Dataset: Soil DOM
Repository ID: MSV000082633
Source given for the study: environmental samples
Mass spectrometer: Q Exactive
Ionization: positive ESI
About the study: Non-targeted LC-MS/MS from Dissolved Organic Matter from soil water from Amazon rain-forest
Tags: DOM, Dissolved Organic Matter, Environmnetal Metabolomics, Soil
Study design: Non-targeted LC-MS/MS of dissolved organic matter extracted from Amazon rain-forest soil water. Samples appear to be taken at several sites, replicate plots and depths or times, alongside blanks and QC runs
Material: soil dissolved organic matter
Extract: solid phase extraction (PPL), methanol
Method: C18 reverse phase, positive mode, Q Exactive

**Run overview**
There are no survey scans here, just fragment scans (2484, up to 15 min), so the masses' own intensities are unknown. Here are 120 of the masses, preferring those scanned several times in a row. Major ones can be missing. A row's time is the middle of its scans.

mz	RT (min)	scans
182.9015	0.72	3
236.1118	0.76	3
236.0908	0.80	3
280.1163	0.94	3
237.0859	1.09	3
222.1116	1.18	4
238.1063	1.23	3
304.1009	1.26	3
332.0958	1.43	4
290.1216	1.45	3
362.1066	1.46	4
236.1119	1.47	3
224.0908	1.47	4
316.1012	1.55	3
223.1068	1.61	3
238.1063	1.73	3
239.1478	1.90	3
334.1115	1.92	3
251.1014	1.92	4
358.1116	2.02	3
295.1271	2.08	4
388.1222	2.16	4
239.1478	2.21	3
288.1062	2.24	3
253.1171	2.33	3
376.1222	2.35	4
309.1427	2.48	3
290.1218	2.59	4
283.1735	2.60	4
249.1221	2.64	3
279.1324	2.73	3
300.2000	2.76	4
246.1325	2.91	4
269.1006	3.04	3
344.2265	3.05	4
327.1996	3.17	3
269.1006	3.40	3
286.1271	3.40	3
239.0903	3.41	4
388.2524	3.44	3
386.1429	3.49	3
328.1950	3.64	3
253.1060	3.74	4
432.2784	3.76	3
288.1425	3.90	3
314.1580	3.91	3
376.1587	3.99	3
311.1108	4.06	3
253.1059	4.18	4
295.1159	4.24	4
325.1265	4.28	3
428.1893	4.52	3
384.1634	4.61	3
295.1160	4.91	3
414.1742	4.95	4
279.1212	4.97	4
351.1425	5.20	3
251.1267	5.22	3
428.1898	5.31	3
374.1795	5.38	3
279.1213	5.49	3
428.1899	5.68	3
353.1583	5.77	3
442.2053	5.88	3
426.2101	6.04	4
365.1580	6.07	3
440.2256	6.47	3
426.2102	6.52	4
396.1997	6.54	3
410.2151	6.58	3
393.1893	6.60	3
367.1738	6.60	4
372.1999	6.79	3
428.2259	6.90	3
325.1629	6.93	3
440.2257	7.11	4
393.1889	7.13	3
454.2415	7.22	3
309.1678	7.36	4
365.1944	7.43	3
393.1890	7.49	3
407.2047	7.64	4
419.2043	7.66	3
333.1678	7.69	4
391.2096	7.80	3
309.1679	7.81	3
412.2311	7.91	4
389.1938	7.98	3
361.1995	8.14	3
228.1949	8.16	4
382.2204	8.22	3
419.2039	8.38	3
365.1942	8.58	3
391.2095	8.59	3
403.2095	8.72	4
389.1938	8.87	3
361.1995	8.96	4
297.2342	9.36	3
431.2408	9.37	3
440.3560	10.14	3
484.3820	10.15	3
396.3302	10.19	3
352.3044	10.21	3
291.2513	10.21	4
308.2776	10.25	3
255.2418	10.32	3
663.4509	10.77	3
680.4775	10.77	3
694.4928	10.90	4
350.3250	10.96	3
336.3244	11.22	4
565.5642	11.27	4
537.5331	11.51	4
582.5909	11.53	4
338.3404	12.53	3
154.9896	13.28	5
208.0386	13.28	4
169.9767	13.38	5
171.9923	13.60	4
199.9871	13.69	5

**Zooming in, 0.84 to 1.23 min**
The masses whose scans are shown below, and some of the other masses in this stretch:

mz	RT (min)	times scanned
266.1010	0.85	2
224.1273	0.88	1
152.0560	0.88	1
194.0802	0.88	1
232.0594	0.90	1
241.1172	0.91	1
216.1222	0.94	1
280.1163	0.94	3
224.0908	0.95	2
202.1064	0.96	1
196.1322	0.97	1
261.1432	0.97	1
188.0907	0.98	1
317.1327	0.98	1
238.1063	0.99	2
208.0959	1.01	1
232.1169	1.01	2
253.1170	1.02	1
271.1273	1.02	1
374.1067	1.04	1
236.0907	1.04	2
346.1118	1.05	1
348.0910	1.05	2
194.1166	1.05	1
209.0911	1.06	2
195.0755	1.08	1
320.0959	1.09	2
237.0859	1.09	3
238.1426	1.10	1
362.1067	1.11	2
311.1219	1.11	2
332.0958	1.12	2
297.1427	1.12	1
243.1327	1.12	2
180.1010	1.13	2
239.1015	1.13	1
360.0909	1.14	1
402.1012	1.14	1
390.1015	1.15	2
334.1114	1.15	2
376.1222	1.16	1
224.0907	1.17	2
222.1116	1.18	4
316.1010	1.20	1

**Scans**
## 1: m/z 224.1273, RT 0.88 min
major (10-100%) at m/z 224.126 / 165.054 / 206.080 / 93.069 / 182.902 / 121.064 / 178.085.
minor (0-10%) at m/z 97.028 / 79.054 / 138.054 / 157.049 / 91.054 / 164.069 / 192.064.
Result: The ion is C12H18NO3+. Estimated probability 0.99.
Peak formulas, by exact mass: 79.054 C6H7+; 91.054 C7H7+; 93.069 C7H9+; 97.028 C5H5O2+; 121.064 C8H9O+; 138.054 C7H8NO2+ (loss of C5H10O); 164.069 C9H10NO2+ (loss of C3H8O); 165.054 C9H9O3+ (loss of C3H9N); 178.085 C10H12NO2+ (loss of C2H6O); 224.126 precursor

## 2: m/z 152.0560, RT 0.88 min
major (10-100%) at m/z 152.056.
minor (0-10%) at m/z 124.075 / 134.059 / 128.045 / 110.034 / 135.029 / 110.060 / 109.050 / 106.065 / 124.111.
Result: The ion is C5H6N5O+.

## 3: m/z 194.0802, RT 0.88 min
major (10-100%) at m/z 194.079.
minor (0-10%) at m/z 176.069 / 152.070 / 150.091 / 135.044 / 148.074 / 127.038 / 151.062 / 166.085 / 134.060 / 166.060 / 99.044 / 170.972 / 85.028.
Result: Neutral losses: H2O to 176.069, C2H2O to 152.070, CO2 to 150.091, CH2O2 to 148.074. Low-mass fragments fit 166.060 C7H8N3O2+, 152.070 C8H10NO2+, 150.091 C9H12NO+, 127.038 C6H7O3+, 99.044 C5H7O2+, 85.028 C4H5O2+. No formula scored well. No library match.

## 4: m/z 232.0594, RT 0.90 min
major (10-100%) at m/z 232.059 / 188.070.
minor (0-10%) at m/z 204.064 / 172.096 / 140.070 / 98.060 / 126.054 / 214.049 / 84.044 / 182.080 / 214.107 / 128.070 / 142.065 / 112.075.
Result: Tentative composition C12H10NO4+.

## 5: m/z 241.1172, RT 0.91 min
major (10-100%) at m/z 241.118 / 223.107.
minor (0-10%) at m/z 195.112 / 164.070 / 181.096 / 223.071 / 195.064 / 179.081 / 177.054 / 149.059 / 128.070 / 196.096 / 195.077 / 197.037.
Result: The ion is C11H17N2O4+. Estimated probability 0.99.
Peak formulas, by exact mass: 128.070 C6H10NO2+; 149.059 C9H9O2+ (loss of C2H8N2O2); 164.070 C9H10NO2+ (loss of C2H7NO2); 177.054 C10H9O3+; 179.081 C9H11N2O2+ (loss of C2H6O2); 181.096 C9H13N2O2+ (loss of C2H4O2); 195.064 C10H11O4+ (loss of CH6N2); 195.077 C9H11N2O3+ (loss of C2H6O); 195.112 C10H15N2O2+ (loss of CH2O2); 196.096 C10H14NO3+ (loss of CH3NO); 223.107 C11H15N2O3+ (loss of H2O); 241.118 precursor

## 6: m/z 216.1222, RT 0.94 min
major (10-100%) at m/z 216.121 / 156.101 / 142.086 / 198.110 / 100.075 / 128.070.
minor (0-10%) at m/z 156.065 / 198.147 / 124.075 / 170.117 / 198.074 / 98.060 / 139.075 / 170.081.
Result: Ion C10H18NO4+, likely [M+H]+ of C10H17NO4; structure open. Estimated probability 0.85.
Peak formulas, by exact mass: 98.060 C5H8NO+; 100.075 C5H10NO+; 124.075 C7H10NO+ (loss of C3H8O3); 128.070 C6H10NO2+ (loss of C4H8O2); 139.075 C8H11O2+ (loss of C2H7NO2); 142.086 C7H12NO2+ (loss of C3H6O2); 156.065 C7H10NO3+ (loss of C3H8O); 156.101 C8H14NO2+ (loss of C2H4O2); 170.081 C8H12NO3+ (loss of C2H6O); 170.117 C9H16NO2+ (loss of CH2O2); 216.121 precursor

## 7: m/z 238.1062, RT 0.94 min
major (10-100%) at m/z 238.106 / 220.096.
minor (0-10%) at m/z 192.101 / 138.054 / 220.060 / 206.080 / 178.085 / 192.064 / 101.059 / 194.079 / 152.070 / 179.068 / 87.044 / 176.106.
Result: Ion C12H16NO4+, likely [M+H]+ of C12H15NO4; structure open. Estimated probability 0.81.
Peak formulas, by exact mass: 87.044 C4H7O2+; 101.059 C5H9O2+; 138.054 C7H8NO2+; 152.070 C8H10NO2+ (loss of C4H6O2); 176.106 C11H14NO+ (loss of CH2O3); 178.085 C10H12NO2+ (loss of C2H4O2); 192.064 C10H10NO3+ (loss of C2H6O); 192.101 C11H14NO2+ (loss of CH2O2); 194.079 C10H12NO3+ (loss of C2H4O); 206.080 C11H12NO3+ (loss of CH4O); 220.096 C12H14NO3+ (loss of H2O); 238.106 precursor

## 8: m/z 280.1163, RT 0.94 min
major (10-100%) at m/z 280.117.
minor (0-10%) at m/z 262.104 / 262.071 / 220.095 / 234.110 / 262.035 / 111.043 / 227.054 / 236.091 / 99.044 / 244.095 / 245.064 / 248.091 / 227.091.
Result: Likely calcium adduct ion: CaC9H21N4O2Na+. Estimated probability 0.59.

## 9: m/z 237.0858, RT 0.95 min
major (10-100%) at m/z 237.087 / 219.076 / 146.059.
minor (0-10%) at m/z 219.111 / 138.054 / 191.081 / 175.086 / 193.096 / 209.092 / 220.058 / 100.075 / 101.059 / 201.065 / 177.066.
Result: Ion C11H13N2O4+, likely [M+H]+ of C11H12N2O4; structure open. Estimated probability 0.84.
Candidates for C11H12N2O4 [M+H]+, with the chance of each: Formylkynurenine, NC(CC(=O)c1ccccc1NC=O)C(=O)O (0.14); O=C(O)C1CC2(O)c3cccc(O)c3NC2N1 (0.07); something else (0.79)
Peak formulas, by exact mass: 100.075 C5H10NO+; 101.059 C5H9O2+; 138.054 C7H8NO2+ (loss of C4H5NO2); 146.059 C9H8NO+ (loss of C2H5NO3); 175.086 C10H11N2O+ (loss of CH2O3); 177.066 C9H9N2O2+ (loss of C2H4O2); 191.081 C10H11N2O2+ (loss of CH2O2); 193.096 C10H13N2O2+ (loss of CO2); 201.065 C11H9N2O2+ (loss of 2 H2O); 209.092 C10H13N2O3+ (loss of CO); 219.076 C11H11N2O3+ (loss of H2O); 237.087 precursor

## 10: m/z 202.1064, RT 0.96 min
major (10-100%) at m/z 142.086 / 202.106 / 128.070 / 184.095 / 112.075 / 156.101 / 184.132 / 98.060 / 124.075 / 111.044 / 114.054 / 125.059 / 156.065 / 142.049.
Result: The ion is C9H16NO4+. Estimated probability 1.00.
Peak formulas, by exact mass: 98.060 C5H8NO+; 111.044 C6H7O2+ (loss of C3H9NO2); 112.075 C6H10NO+ (loss of C3H6O3); 114.054 C5H8NO2+ (loss of C4H8O2); 124.075 C7H10NO+ (loss of C2H6O3); 125.059 C7H9O2+ (loss of C2H7NO2); 128.070 C6H10NO2+ (loss of C3H6O2); 142.049 C6H8NO3+ (loss of C3H8O); 142.086 C7H12NO2+ (loss of C2H4O2); 156.065 C7H10NO3+ (loss of C2H6O); 156.101 C8H14NO2+ (loss of CH2O2); 184.095 C9H14NO3+ (loss of H2O); 202.106 precursor

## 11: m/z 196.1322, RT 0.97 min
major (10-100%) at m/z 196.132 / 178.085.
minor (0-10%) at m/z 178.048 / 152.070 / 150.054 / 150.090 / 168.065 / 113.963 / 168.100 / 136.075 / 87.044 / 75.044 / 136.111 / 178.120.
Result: The ion is C11H18NO2+.

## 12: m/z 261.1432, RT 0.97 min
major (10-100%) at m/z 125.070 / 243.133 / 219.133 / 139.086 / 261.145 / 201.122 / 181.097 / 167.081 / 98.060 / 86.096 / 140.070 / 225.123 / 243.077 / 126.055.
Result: The ion is C11H21N2O5+. Estimated probability 0.98.
Peak formulas, by exact mass: 86.096 C5H12N+; 98.060 C5H8NO+; 125.070 C6H9N2O+; 126.055 C6H8NO2+; 139.086 C7H11N2O+; 140.070 C7H10NO2+; 167.081 C8H11N2O2+; 181.097 C9H13N2O2+; 201.122 C9H17N2O3+ (loss of C2H4O2); 219.133 C9H19N2O4+ (loss of C2H2O); 225.123 C11H17N2O3+ (loss of 2 H2O); 243.133 C11H19N2O4+ (loss of H2O); 261.145 precursor

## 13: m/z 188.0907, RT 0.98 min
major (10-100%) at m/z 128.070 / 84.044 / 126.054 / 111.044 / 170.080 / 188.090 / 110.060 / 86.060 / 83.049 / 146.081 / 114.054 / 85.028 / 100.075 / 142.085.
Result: The ion is C8H14NO4+. Estimated probability 1.00. Class: Organooxygen compounds.
Peak formulas, by exact mass: 83.049 C5H7O+; 84.044 C4H6NO+; 85.028 C4H5O2+; 86.060 C4H8NO+; 100.075 C5H10NO+ (loss of C3H4O3); 110.060 C6H8NO+ (loss of C2H6O3); 111.044 C6H7O2+ (loss of C2H7NO2); 114.054 C5H8NO2+ (loss of C3H6O2); 126.054 C6H8NO2+ (loss of C2H6O2); 128.070 C6H10NO2+ (loss of C2H4O2); 142.085 C7H12NO2+ (loss of CH2O2); 146.081 C6H12NO3+ (loss of C2H2O); 170.080 C8H12NO3+ (loss of H2O); 188.090 precursor

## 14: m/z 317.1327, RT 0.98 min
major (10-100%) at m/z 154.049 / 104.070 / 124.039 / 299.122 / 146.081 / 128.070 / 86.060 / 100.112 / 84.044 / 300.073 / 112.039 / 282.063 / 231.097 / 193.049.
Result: Tentative composition C13H21N2O7+. Estimated probability 0.84.
Peak formulas, by exact mass: 84.044 C4H6NO+; 86.060 C4H8NO+; 100.112 C6H14N+; 104.070 C4H10NO2+; 112.039 C5H6NO2+; 124.039 C6H6NO2+; 128.070 C6H10NO2+; 146.081 C6H12NO3+; 154.049 C7H8NO3+; 193.049 C10H9O4+; 231.097 C9H15N2O5+ (loss of C4H6O2); 299.122 C13H19N2O6+ (loss of H2O)

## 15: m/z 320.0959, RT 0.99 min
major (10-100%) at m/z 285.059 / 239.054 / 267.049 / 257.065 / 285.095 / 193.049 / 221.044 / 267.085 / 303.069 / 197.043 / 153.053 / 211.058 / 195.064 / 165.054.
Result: Ion C12H18NO9+, likely [M+NH4]+ of C12H14O9; structure open. Estimated probability 0.95.
Peak formulas, by exact mass: 153.053 C8H9O3+; 165.054 C9H9O3+; 193.049 C10H9O4+; 195.064 C10H11O4+; 197.043 C9H9O5+; 211.058 C10H11O5+; 221.044 C11H9O5+; 239.054 C11H11O6+; 257.065 C11H13O7+ (loss of CH5NO2); 267.049 C12H11O7+ (loss of 2 H2O + NH3); 285.059 C12H13O8+ (loss of H2O + NH3)

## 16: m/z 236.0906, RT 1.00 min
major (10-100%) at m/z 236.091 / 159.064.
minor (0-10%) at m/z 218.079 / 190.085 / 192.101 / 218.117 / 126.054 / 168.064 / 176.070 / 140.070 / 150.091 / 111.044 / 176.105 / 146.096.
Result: The ion is C12H14NO4+. Estimated probability 0.99.
Peak formulas, by exact mass: 111.044 C6H7O2+; 126.054 C6H8NO2+; 140.070 C7H10NO2+ (loss of C5H4O2); 146.096 C10H12N+ (loss of C2H2O4); 150.091 C9H12NO+ (loss of C3H2O3); 159.064 C7H11O4+ (loss of C5H3N); 168.064 C8H10NO3+ (loss of C4H4O); 176.070 C10H10NO2+ (loss of C2H4O2); 190.085 C11H12NO2+ (loss of CH2O2); 192.101 C11H14NO2+ (loss of CO2); 236.091 precursor

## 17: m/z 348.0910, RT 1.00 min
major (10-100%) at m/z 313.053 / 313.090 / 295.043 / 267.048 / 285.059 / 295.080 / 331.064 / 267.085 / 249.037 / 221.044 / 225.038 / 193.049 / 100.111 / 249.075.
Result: The ion is C13H18NO10+. Estimated probability 0.99. Class: Carboxylic acids and derivatives.
Peak formulas, by exact mass: 193.049 C10H9O4+; 221.044 C11H9O5+; 225.038 C10H9O6+; 267.048 C12H11O7+; 285.059 C12H13O8+ (loss of CH5NO2); 295.043 C13H11O8+ (loss of 2 H2O + NH3); 313.053 C13H13O9+ (loss of H2O + NH3); 331.064 C13H15O10+ (loss of NH3)

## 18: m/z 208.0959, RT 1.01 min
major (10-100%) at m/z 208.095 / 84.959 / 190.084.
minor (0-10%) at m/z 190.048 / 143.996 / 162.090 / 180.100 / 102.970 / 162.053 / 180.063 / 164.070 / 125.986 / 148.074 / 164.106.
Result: The ion is C11H14NO3+. A better scan would help confirm this.

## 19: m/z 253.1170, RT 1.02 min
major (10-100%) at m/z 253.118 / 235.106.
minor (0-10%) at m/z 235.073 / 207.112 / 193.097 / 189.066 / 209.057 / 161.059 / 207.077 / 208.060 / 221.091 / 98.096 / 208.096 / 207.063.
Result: The ion is C12H17N2O4+. Estimated probability 0.99.
Peak formulas, by exact mass: 98.096 C6H12N+; 161.059 C10H9O2+ (loss of C2H8N2O2); 193.097 C10H13N2O2+ (loss of C2H4O2); 207.112 C11H15N2O2+ (loss of CH2O2); 208.060 C10H10NO4+ (loss of C2H7N); 208.096 C11H14NO3+ (loss of CH3NO); 221.091 C11H13N2O3+ (loss of CH4O); 235.106 C12H15N2O3+ (loss of H2O); 253.118 precursor

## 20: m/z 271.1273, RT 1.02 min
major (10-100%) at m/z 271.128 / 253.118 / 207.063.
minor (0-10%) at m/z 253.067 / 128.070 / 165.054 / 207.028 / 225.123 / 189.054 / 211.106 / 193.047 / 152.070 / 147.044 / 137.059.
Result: Tentative composition C12H19N2O5+. Estimated probability 0.80.
Peak formulas, by exact mass: 128.070 C6H10NO2+; 137.059 C8H9O2+; 147.044 C9H7O2+; 152.070 C8H10NO2+; 165.054 C9H9O3+; 189.054 C11H9O3+; 207.063 C11H11O4+; 225.123 C11H17N2O3+ (loss of CH2O2); 253.118 C12H17N2O4+ (loss of H2O); 271.128 precursor

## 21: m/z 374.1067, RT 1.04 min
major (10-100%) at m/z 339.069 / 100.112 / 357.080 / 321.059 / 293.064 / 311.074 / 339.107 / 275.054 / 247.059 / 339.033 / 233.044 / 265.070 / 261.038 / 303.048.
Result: The ion is C15H20NO10+. Estimated probability 0.99.
Peak formulas, by exact mass: 233.044 C12H9O5+; 247.059 C13H11O5+; 261.038 C13H9O6+; 265.070 C13H13O6+; 275.054 C14H11O6+; 293.064 C14H13O7+; 303.048 C15H11O7+; 311.074 C14H15O8+ (loss of CH5NO2); 321.059 C15H13O8+ (loss of 2 H2O + NH3); 339.069 C15H15O9+ (loss of H2O + NH3); 357.080 C15H17O10+ (loss of NH3)

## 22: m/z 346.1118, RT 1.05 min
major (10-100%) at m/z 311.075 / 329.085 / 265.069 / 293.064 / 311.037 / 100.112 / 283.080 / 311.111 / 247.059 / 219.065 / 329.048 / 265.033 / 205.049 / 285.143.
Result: The ion is C14H20NO9+. Estimated probability 1.00.
Peak formulas, by exact mass: 205.049 C11H9O4+; 219.065 C12H11O4+; 247.059 C13H11O5+; 265.033 C12H9O7+; 265.069 C13H13O6+; 283.080 C13H15O7+ (loss of CH5NO2); 293.064 C14H13O7+ (loss of 2 H2O + NH3); 311.075 C14H15O8+ (loss of H2O + NH3); 329.085 C14H17O9+ (loss of NH3)

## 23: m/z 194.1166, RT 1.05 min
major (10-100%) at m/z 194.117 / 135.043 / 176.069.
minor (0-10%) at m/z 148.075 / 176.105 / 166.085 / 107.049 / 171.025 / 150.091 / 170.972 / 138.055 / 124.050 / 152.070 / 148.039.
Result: Ion C11H16NO2+, likely [M+H]+ of C11H15NO2; structure open. Estimated probability 0.83.
Candidates for C11H15NO2 [M+H]+, with the chance of each: 2-phenyl-2-(propylamino)acetic acid, CCCNC(C(=O)O)c1ccccc1 (0.13); 2-phenyl-2-(trimethylazaniumyl)acetate, C[N+](C)(C)C(C(=O)[O-])c1ccccc1 (0.07); something else (0.80)
Peak formulas, by exact mass: 107.049 C7H7O+ (loss of C4H9NO); 135.043 C8H7O2+ (loss of C3H9N); 138.055 C7H8NO2+ (loss of C4H8); 148.075 C9H10NO+ (loss of C2H6O); 150.091 C9H12NO+ (loss of C2H4O); 152.070 C8H10NO2+ (loss of C3H6); 166.085 C9H12NO2+ (loss of C2H4); 194.117 precursor

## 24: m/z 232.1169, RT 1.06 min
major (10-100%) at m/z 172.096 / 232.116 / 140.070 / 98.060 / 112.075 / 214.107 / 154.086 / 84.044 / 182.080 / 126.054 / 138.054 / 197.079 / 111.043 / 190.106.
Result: The ion is C10H18NO5+. Estimated probability 0.99.
Peak formulas, by exact mass: 84.044 C4H6NO+; 98.060 C5H8NO+; 111.043 C6H7O2+; 112.075 C6H10NO+; 126.054 C6H8NO2+; 138.054 C7H8NO2+; 140.070 C7H10NO2+ (loss of C3H8O3); 154.086 C8H12NO2+ (loss of C2H6O3); 172.096 C8H14NO3+ (loss of C2H4O2); 182.080 C9H12NO3+; 190.106 C8H16NO4+ (loss of C2H2O); 197.079 C10H13O4+ (loss of H2O + NH3); 214.107 C10H16NO4+ (loss of H2O); 232.116 precursor

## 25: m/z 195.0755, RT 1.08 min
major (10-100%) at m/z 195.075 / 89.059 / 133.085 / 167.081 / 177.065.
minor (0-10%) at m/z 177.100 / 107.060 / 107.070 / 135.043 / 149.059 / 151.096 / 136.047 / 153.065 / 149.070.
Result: Ion C9H11N2O3+, likely [M+H]+ of C9H10N2O3; structure open.

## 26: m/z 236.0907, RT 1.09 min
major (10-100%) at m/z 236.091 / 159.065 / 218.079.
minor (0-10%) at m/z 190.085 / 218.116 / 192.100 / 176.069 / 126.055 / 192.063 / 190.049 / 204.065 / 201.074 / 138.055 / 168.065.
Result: The ion is C12H14NO4+. Estimated probability 0.99.
Peak formulas, by exact mass: 126.055 C6H8NO2+; 138.055 C7H8NO2+ (loss of C5H6O2); 159.065 C7H11O4+ (loss of C5H3N); 168.065 C8H10NO3+ (loss of C4H4O); 176.069 C10H10NO2+ (loss of C2H4O2); 190.049 C10H8NO3+ (loss of C2H6O); 190.085 C11H12NO2+ (loss of CH2O2); 192.100 C11H14NO2+ (loss of CO2); 204.065 C11H10NO3+ (loss of CH4O); 236.091 precursor

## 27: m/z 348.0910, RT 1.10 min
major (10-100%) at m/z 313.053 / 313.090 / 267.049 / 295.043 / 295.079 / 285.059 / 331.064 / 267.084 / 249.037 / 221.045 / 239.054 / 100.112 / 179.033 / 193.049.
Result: The ion is C13H18NO10+. Estimated probability 0.99. Class: Carboxylic acids and derivatives.
Peak formulas, by exact mass: 179.033 C9H7O4+; 193.049 C10H9O4+; 239.054 C11H11O6+; 267.049 C12H11O7+; 285.059 C12H13O8+ (loss of CH5NO2); 295.043 C13H11O8+ (loss of 2 H2O + NH3); 313.053 C13H13O9+ (loss of H2O + NH3); 331.064 C13H15O10+ (loss of NH3)

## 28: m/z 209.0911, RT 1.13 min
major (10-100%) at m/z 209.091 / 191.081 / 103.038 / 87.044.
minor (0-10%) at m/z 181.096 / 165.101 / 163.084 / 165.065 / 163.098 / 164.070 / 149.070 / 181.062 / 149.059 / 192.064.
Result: The ion is C10H13N2O3+. Estimated probability 0.99.
Peak formulas, by exact mass: 87.044 C4H7O2+; 103.038 C4H7O3+; 149.059 C9H9O2+ (loss of CH4N2O); 149.070 C8H9N2O+ (loss of C2H4O2); 164.070 C9H10NO2+ (loss of CH3NO); 165.065 C8H9N2O2+ (loss of C2H4O); 165.101 C9H13N2O+ (loss of CO2); 181.096 C9H13N2O2+ (loss of CO); 191.081 C10H11N2O2+ (loss of H2O); 192.064 C10H10NO3+ (loss of NH3); 209.091 precursor

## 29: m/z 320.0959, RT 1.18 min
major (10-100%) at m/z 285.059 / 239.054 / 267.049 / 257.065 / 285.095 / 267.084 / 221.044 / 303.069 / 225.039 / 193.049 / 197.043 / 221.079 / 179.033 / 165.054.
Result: The ion is C12H18NO9+. Estimated probability 0.99.
Peak formulas, by exact mass: 165.054 C9H9O3+; 179.033 C9H7O4+; 193.049 C10H9O4+; 197.043 C9H9O5+; 221.044 C11H9O5+; 225.039 C10H9O6+; 239.054 C11H11O6+; 257.065 C11H13O7+ (loss of CH5NO2); 267.049 C12H11O7+ (loss of 2 H2O + NH3); 285.059 C12H13O8+ (loss of H2O + NH3); 303.069 C12H15O9+ (loss of NH3)

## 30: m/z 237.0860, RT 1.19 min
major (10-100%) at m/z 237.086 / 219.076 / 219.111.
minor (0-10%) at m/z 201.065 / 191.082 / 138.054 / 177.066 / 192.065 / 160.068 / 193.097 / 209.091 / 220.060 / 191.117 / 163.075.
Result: The ion is C11H13N2O4+. Estimated probability 1.00.
Peak formulas, by exact mass: 138.054 C7H8NO2+ (loss of C4H5NO2); 163.075 C10H11O2+ (loss of CH2N2O2); 177.066 C9H9N2O2+ (loss of C2H4O2); 192.065 C10H10NO3+ (loss of CH3NO); 193.097 C10H13N2O2+ (loss of CO2); 201.065 C11H9N2O2+ (loss of 2 H2O); 209.091 C10H13N2O3+ (loss of CO); 219.076 C11H11N2O3+ (loss of H2O); 220.060 C11H10NO4+ (loss of NH3); 237.086 precursor

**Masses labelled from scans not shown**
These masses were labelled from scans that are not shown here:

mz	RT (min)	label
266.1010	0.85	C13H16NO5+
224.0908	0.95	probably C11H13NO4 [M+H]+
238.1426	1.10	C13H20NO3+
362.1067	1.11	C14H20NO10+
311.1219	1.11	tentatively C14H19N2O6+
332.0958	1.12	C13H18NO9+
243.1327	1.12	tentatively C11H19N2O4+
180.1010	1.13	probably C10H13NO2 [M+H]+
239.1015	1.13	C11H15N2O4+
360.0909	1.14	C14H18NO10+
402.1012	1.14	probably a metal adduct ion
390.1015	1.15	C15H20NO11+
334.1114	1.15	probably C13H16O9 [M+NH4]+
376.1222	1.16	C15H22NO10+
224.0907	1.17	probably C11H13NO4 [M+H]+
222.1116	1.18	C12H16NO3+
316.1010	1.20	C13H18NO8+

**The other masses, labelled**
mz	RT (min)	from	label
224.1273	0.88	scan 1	C12H18NO3+
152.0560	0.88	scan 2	probably C5H6N5O+
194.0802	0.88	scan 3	unknown
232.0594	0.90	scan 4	tentatively C12H10NO4+
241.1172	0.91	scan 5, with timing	probably [M+NH4]+ of the molecule that gives 224.0908 (C11H13NO4)
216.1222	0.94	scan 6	probably C10H17NO4 [M+H]+
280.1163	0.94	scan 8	probably a calcium adduct ion
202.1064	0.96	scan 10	C9H16NO4+
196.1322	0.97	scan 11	probably C11H18NO2+
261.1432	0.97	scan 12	C11H21N2O5+
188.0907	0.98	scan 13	C8H14NO4+
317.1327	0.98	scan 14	tentatively C13H21N2O7+
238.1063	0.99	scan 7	probably C12H15NO4 [M+H]+
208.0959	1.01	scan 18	probably C11H14NO3+
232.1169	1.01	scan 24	C10H18NO5+
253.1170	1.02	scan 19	C12H17N2O4+
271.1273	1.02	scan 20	tentatively C12H19N2O5+
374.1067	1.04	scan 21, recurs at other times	C15H20NO10+ (perhaps background, or a peak's tail)
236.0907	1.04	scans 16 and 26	C12H14NO4+
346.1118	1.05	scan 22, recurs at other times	C14H20NO9+ (perhaps background, or a peak's tail)
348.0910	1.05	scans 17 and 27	C13H18NO10+
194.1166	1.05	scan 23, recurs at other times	probably C11H15NO2 [M+H]+ (perhaps background, or a peak's tail)
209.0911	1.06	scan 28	C10H13N2O3+
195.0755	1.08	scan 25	probably C9H10N2O3 [M+H]+
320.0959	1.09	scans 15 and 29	probably C12H14O9 [M+NH4]+
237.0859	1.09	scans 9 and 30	probably C11H12N2O4 [M+H]+
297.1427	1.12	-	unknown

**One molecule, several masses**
- At 0.95 min, 2 masses probably come from one molecule, C11H13NO4: 224.0908 [M+H]+ and 241.1172 [M+NH4]+.